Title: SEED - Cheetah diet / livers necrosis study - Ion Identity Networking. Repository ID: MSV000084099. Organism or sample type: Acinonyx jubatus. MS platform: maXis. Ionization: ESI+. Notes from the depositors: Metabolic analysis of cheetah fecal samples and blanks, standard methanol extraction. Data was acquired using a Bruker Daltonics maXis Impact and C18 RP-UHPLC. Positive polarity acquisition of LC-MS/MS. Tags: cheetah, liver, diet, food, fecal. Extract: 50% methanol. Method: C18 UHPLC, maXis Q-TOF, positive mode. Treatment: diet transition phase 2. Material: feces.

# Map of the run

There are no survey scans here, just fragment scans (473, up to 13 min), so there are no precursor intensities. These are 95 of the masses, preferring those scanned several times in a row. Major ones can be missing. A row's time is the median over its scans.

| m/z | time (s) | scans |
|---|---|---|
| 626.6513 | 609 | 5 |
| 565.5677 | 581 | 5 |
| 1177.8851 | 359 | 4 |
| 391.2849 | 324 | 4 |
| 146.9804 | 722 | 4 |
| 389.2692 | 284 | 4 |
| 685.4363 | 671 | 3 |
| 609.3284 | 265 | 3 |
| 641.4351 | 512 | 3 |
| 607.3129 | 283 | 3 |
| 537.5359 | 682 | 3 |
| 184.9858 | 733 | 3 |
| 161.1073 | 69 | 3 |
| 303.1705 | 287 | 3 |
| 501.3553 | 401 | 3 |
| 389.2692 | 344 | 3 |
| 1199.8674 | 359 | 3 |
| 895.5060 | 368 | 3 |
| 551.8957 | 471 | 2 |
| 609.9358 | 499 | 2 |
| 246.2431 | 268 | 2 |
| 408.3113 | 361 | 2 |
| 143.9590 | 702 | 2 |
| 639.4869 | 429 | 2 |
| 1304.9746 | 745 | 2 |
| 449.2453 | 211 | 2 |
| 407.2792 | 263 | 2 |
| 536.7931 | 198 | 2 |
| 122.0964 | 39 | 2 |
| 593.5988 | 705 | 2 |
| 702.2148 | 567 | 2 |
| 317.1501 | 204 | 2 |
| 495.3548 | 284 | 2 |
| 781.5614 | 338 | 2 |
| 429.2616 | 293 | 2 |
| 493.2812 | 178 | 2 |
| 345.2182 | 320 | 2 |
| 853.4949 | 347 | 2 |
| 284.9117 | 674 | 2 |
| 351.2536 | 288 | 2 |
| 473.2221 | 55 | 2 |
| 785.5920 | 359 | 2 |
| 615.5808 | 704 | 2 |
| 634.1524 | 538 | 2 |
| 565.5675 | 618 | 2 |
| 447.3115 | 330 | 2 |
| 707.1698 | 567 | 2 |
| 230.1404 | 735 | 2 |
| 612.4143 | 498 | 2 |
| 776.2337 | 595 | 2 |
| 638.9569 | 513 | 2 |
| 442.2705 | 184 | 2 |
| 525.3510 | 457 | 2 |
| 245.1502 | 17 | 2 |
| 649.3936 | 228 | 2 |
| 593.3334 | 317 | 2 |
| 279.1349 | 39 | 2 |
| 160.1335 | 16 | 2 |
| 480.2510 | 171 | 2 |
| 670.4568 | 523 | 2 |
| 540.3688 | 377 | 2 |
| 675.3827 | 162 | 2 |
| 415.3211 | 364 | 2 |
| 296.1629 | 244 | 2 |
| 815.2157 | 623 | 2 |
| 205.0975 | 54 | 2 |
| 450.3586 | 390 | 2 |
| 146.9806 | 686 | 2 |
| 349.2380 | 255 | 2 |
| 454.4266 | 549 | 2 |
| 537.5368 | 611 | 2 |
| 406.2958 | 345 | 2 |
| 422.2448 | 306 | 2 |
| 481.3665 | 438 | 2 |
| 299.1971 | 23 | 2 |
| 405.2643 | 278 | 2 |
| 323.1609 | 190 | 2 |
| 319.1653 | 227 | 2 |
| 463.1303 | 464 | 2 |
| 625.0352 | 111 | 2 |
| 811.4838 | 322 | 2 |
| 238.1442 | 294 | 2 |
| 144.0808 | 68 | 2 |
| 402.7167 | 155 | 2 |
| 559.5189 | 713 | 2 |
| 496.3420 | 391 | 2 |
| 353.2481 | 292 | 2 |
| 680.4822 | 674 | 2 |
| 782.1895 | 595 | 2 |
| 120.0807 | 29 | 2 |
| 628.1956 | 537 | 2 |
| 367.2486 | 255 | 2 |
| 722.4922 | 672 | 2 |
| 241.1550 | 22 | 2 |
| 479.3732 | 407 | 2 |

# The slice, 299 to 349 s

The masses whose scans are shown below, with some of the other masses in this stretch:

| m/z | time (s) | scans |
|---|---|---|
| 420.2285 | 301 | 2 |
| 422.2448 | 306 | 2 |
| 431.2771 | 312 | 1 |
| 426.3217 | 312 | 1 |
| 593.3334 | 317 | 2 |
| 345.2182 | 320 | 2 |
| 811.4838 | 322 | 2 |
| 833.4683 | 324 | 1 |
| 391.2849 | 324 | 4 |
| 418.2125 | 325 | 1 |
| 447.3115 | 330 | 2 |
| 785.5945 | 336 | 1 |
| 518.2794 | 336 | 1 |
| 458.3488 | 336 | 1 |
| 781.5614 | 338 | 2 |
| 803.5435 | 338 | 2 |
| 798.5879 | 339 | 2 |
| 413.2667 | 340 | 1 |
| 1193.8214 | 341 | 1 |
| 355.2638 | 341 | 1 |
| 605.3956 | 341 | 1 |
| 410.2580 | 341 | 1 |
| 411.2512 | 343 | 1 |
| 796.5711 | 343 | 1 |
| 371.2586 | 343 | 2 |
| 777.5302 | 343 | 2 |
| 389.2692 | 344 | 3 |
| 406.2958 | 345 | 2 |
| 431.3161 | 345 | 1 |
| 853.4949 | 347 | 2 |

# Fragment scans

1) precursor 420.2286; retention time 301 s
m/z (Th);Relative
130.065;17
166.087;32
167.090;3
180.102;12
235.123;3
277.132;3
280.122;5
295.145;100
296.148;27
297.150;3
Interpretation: Best ion formula, uncertain: C25H30N3O3+.
Fragment ions:
  m/z 295.145 C18H19N2O2+
  m/z 180.102 C10H14NO2+
  m/z 166.087 C9H12NO2+
  m/z 130.065 C9H8N+

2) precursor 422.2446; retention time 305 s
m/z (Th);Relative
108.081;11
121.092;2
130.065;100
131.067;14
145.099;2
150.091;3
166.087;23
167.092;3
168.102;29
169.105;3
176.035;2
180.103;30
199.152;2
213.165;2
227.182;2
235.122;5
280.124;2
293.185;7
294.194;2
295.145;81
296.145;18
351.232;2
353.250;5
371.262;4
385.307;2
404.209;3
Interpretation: Best ion formula, uncertain: C25H32N3O3+.
Fragment ions:
  m/z 296.145 C22H18N+
  m/z 295.145 C18H19N2O2+
  m/z 293.185 C16H25N2O3+
  m/z 168.102 C9H14NO2+
  m/z 166.087 C9H12NO2+
  m/z 130.065 C9H8N+
  m/z 108.081 C7H10N+

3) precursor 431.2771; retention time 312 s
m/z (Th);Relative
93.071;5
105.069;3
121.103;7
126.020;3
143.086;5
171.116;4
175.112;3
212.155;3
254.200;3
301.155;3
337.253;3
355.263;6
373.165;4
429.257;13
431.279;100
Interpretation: Composition C24H40NaO5+; not identified further. A better scan would help confirm this.

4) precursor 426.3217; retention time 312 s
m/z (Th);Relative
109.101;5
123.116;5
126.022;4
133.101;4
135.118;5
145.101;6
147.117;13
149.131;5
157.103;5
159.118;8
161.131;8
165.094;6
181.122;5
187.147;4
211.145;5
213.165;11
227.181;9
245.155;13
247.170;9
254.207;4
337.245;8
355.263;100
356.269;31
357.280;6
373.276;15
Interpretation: Best ion formula, uncertain: C24H44NO5+. This ion alone may not settle the call.
Fragment ions:
  m/z 355.263 C24H35O2+
  m/z 213.165 C16H21+
  m/z 187.147 C14H19+
  m/z 181.122 C11H17O2+
  m/z 147.117 C11H15+
  m/z 145.101 C11H13+
  m/z 133.101 C10H13+
  m/z 123.116 C9H15+
  m/z 109.101 C8H13+

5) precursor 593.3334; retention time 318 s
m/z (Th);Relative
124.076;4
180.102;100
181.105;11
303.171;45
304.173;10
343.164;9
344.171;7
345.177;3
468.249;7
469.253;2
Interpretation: Tentatively Urobilinogen, CCC1=C(C)C(Cc2[nH]c(Cc3[nH]c(CC4NC(=O)C(C)=C4CC)c(C)c3CCC(=O)O)c(CCC(=O)O)c2C)NC1=O (C33H44N4O6, [M+H]+). Likely class: Tetrapyrroles and derivatives.
Fragment ions:
  m/z 468.249 C26H34N3O5+
  m/z 303.171 C17H23N2O3+
  m/z 180.102 C10H14NO2+
  m/z 124.076 C7H10NO+
Possible structures for C33H44N4O6 [M+H]+ (probability):
  65% Urobilinogen, CCC1=C(C)C(Cc2[nH]c(Cc3[nH]c(CC4NC(=O)C(C)=C4CC)c(C)c3CCC(=O)O)c(CCC(=O)O)c2C)NC1=O
  6% CCC1=C(C)C(Cc2[nH]c(Cc3[nH]c(CC4NC(=O)C(CC)=C4C)c(C)c3CCC(=O)O)c(CCC(=O)O)c2C)NC1=O
  29% not listed

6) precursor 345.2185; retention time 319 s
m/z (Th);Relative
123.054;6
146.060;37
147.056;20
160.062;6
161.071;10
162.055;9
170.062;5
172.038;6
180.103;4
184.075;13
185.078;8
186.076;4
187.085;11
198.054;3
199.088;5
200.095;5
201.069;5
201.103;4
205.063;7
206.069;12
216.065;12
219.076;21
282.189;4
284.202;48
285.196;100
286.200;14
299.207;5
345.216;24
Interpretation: Ion C20H29N2O3+, likely [M+H]+ of C20H28N2O3; structure open.
Fragment ions:
  m/z 345.216 C20H29N2O3+ precursor
  m/z 285.196 C18H25N2O+ (loss of C2H4O2)
  m/z 284.202 C19H26NO+ (loss of CH3NO2)
  m/z 219.076 C11H11N2O3+
  m/z 216.065 C12H10NO3+
  m/z 206.069 C10H10N2O3+•
  m/z 201.103 C12H13N2O+
  m/z 162.055 C9H8NO2+
  m/z 161.071 C9H9N2O+
  m/z 147.056 C8H7N2O+
  m/z 146.060 C9H8NO+

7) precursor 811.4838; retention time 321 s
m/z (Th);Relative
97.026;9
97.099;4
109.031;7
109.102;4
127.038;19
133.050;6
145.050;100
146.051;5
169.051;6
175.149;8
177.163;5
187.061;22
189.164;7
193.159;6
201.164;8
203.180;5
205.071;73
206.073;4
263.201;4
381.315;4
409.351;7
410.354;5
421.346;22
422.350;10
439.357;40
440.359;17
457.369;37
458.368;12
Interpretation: Ion C43H71O14+, likely [M+H]+ of C43H70O14; structure open.
Fragment ions:
  m/z 457.369 C30H49O3+
  m/z 439.357 C30H47O2+
  m/z 421.346 C30H45O+
  m/z 263.201 C17H27O2+
  m/z 205.071 C8H13O6+
  m/z 203.180 C15H23+
  m/z 201.164 C15H21+
  m/z 193.159 C13H21O+
  m/z 189.164 C14H21+
  m/z 187.061 C8H11O5+
  m/z 177.163 C13H21+
  m/z 175.149 C13H19+
  m/z 169.051 C8H9O4+
  m/z 145.050 C6H9O4+
  m/z 133.050 C5H9O4+

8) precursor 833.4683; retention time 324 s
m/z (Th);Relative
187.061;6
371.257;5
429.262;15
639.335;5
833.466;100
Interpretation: Elutes with scan 7, and the two masses fit one molecule, C43H70O14, as [M+H]+ there and [M+Na]+ here. That would make the ion C43H70NaO14+.
Fragment ions:
  m/z 833.466 C43H70NaO14+ precursor
  m/z 639.335 C31H52NaO12+
  m/z 429.262 C24H38NaO5+
  m/z 187.061 C8H11O5+

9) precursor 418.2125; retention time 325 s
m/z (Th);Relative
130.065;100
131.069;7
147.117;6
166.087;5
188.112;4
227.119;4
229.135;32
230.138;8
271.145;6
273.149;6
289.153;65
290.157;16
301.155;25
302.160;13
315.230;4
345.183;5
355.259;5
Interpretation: Ion C25H28N3O3+, likely [M+H]+ of C25H27N3O3; structure open.

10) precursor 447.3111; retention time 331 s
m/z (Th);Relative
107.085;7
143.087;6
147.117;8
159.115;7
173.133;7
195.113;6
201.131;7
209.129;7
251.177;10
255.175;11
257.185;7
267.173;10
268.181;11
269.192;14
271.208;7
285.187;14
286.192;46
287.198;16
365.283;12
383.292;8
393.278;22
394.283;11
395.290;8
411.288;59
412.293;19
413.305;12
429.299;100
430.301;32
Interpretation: Composition C27H43O5+; not identified further.

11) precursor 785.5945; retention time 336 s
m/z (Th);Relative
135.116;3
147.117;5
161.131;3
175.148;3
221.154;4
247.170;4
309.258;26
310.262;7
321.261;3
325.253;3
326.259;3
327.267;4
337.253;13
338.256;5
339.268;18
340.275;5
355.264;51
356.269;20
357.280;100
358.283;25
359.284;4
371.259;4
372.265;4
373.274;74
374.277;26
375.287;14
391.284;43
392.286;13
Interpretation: Best ion formula, uncertain: C48H81O8+.
Fragment ions:
  m/z 391.284 C24H39O4+
  m/z 373.274 C24H37O3+
  m/z 357.280 C24H37O2+
  m/z 355.264 C24H35O2+
  m/z 339.268 C24H35O+
  m/z 337.253 C24H33O+
  m/z 309.258 C23H33+
  m/z 147.117 C11H15+

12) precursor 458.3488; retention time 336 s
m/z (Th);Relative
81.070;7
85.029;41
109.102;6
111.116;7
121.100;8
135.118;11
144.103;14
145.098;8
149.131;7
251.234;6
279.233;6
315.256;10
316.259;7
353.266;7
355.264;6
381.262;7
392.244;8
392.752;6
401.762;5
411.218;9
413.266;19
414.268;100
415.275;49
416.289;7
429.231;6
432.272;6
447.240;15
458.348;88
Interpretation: CAR 18:1;O2, C25H47NO6, [M+H]+; acylcarnitine by its class-specific fragments.
Fragment ions:
  m/z 458.348 C25H48NO6+ precursor
  m/z 355.264 C24H35O2+
  m/z 144.103 C7H14NO2+
  m/z 111.116 C8H15+
  m/z 85.029 C4H5O2+
  m/z 81.070 C6H9+

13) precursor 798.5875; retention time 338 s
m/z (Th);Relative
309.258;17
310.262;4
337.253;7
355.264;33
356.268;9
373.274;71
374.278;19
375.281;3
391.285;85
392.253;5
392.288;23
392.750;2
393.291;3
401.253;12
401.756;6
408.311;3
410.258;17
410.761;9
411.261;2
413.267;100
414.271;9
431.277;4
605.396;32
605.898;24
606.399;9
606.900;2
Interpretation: Best ion formula, uncertain: C48H80NO8+. This ion alone may not settle the call.
Fragment ions:
  m/z 401.253 C21H37O7+
  m/z 391.285 C24H39O4+
  m/z 373.274 C24H37O3+
  m/z 355.264 C24H35O2+
  m/z 337.253 C24H33O+
  m/z 309.258 C23H33+

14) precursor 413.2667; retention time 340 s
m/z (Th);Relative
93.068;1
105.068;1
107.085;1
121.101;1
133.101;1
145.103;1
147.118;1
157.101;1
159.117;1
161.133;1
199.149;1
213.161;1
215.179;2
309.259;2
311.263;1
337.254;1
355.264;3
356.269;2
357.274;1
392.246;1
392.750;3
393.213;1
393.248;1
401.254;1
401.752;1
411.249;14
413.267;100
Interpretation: Composition C24H38NaO4+; not identified further. A better scan would help confirm this.

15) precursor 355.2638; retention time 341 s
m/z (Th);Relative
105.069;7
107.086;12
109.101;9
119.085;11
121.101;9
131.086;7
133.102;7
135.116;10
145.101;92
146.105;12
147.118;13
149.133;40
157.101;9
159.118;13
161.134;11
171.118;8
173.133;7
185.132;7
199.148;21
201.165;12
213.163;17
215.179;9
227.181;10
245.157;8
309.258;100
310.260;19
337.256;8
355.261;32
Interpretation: [M+H-2H2O]+ of C24H38O4, probably 12-Ketolithocholic acid, CC(CCC(=O)O)C1CCC2C3CCC4CC(O)CCC4(C)C3CC(=O)C12C.
Fragment ions:
  m/z 355.261 C24H35O2+ precursor
  m/z 309.258 C23H33+ (loss of CH2O2)
  m/z 215.179 C16H23+
  m/z 213.163 C16H21+
  m/z 201.165 C15H21+
  m/z 199.148 C15H19+
  m/z 185.132 C14H17+
  m/z 173.133 C13H17+
  m/z 159.118 C12H15+
  m/z 157.101 C12H13+
  m/z 149.133 C11H17+
  m/z 147.118 C11H15+
  m/z 145.101 C11H13+
  m/z 133.102 C10H13+
  m/z 131.086 C10H11+
  m/z 121.101 C9H13+
  m/z 119.085 C9H11+
  m/z 109.101 C8H13+
  m/z 107.086 C8H11+
Possible structures for C24H38O4 [M+H-2H2O]+ (probability):
  71% 12-Ketolithocholic acid, CC(CCC(=O)O)C1CCC2C3CCC4CC(O)CCC4(C)C3CC(=O)C12C
  29% not listed

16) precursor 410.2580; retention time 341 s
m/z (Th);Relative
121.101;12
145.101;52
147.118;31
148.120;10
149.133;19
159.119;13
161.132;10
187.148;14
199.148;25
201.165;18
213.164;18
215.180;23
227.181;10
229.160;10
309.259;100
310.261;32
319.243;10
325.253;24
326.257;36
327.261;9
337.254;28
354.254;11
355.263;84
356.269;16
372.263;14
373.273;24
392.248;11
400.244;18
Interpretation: Precursor loses H2O to 392.248. Fragments with one fitting formula: 149.133 C11H17+, 145.101 C11H13+. Formula: undetermined. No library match.

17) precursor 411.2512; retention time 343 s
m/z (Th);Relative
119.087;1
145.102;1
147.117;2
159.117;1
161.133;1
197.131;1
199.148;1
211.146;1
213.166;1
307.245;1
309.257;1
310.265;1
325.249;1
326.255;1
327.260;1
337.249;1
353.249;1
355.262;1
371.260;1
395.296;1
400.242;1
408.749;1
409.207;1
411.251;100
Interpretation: Ion C24H36NaO4+, likely [M+Na]+ of C24H36O4; structure open.

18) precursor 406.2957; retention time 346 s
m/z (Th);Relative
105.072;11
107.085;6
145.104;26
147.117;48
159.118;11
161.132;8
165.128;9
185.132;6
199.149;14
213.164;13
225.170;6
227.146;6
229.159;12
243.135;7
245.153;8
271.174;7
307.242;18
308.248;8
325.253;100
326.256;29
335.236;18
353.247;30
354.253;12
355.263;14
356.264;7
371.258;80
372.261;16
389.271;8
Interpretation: Comes out with scan 17, and the two masses fit one molecule, C24H36O4, as [M+Na]+ there and [M+NH4]+ here. That would make the ion C24H40NO4+.
Fragment ions:
  m/z 371.258 C24H35O3+ (loss of H2O + NH3)
  m/z 353.247 C24H33O2+ (loss of 2 H2O + NH3)
  m/z 325.253 C23H33O+
  m/z 307.242 C23H31+
  m/z 245.153 C16H21O2+
  m/z 229.159 C16H21O+
  m/z 213.164 C16H21+
  m/z 199.149 C15H19+
  m/z 185.132 C14H17+
  m/z 165.128 C11H17O+
  m/z 161.132 C12H17+
  m/z 159.118 C12H15+
  m/z 147.117 C11H15+
  m/z 107.085 C8H11+
Possible structures for C24H36O4 [M+NH4]+ (probability):
  45% 3,12-Diketocholanic acid, CC(CCC(=O)O)C1CCC2C3CCC4CC(=O)CCC4(C)C3CC(=O)C12C
  7% 3,7-Diketocholanic acid, CC(CCC(=O)O)C1CCC2C3C(=O)CC4CC(=O)CCC4(C)C3CCC12C
  48% not listed

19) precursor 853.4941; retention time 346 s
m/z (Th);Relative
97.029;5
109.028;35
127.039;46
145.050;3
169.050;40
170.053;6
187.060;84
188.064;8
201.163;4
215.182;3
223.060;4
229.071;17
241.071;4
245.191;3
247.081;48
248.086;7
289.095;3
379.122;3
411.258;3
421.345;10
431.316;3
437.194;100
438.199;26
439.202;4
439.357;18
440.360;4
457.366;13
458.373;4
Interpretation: Ion C45H73O15+, likely [M+H]+ of C45H72O15; structure open.
Fragment ions:
  m/z 439.357 C30H47O2+
  m/z 247.081 C10H15O7+
  m/z 229.071 C10H13O6+
  m/z 187.060 C8H11O5+
  m/z 169.050 C8H9O4+
  m/z 127.039 C6H7O3+
  m/z 109.028 C6H5O2+
  m/z 97.029 C5H5O2+

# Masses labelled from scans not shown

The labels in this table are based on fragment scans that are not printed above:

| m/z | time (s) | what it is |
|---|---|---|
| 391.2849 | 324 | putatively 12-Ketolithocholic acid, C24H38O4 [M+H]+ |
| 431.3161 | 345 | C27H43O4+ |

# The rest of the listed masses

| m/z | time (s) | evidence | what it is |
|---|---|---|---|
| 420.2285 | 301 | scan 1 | tentatively C25H30N3O3+ |
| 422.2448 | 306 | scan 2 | tentatively C25H32N3O3+ |
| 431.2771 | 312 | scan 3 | probably C24H40NaO5+ |
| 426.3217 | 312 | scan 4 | tentatively C24H44NO5+ |
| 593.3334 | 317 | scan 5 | tentatively Urobilinogen, C33H44N4O6 [M+H]+ |
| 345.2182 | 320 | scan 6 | probably C20H28N2O3 [M+H]+ |
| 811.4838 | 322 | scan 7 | probably C43H70O14 [M+H]+ |
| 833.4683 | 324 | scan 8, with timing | probably [M+Na]+ of the molecule that gives 811.4838 (C43H70O14) |
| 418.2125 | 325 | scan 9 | probably C25H27N3O3 [M+H]+ |
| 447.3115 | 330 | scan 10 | probably C27H43O5+ |
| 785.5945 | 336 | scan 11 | tentatively C48H81O8+ |
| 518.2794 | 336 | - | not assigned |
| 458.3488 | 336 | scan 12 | CAR 18:1;O2, C25H47NO6 [M+H]+ |
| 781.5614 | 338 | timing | probably [2M+H]+ of the molecule that gives 355.2638 (likely 12-Ketolithocholic acid) |
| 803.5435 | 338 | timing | probably [2M+Na]+ of the molecule that gives 355.2638 (likely 12-Ketolithocholic acid) |
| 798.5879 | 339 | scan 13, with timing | probably [2M+NH4]+ of the molecule that gives 355.2638 (likely 12-Ketolithocholic acid) |
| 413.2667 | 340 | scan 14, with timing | probably [M+Na]+ of the molecule that gives 355.2638 (likely 12-Ketolithocholic acid) |
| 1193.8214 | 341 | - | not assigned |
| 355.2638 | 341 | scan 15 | likely 12-Ketolithocholic acid, C24H38O4 [M+H-2H2O]+ |
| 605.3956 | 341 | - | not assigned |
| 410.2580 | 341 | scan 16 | not assigned |
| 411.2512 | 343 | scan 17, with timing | probably [M+Na]+ of the molecule that gives 406.2958 (C24H36O4) |
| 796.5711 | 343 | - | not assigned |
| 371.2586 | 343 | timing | probably [M+H-H2O]+ of the molecule that gives 406.2958 (C24H36O4) |
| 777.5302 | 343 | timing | probably [2M+H]+ of the molecule that gives 406.2958 (C24H36O4) |
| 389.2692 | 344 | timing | probably [M+H]+ of the molecule that gives 406.2958 (C24H36O4) |
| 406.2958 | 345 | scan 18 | probably C24H36O4 [M+NH4]+ |
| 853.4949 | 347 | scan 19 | probably C45H72O15 [M+H]+ |

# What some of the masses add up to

- At 322 s, 2 masses probably come from one molecule, C43H70O14: 811.4838 [M+H]+ and 833.4683 [M+Na]+.
- At 341 s, 5 masses probably come from one molecule, likely 12-Ketolithocholic acid (C24H38O4): 355.2638 [M+H-2H2O]+, 413.2667 [M+Na]+, 781.5614 [2M+H]+, 803.5435 [2M+Na]+ and 798.5879 [2M+NH4]+.
- At 345 s, 5 masses probably come from one molecule, C24H36O4: 406.2958 [M+NH4]+, 389.2692 [M+H]+, 411.2512 [M+Na]+, 371.2586 [M+H-H2O]+ and 777.5302 [2M+H]+.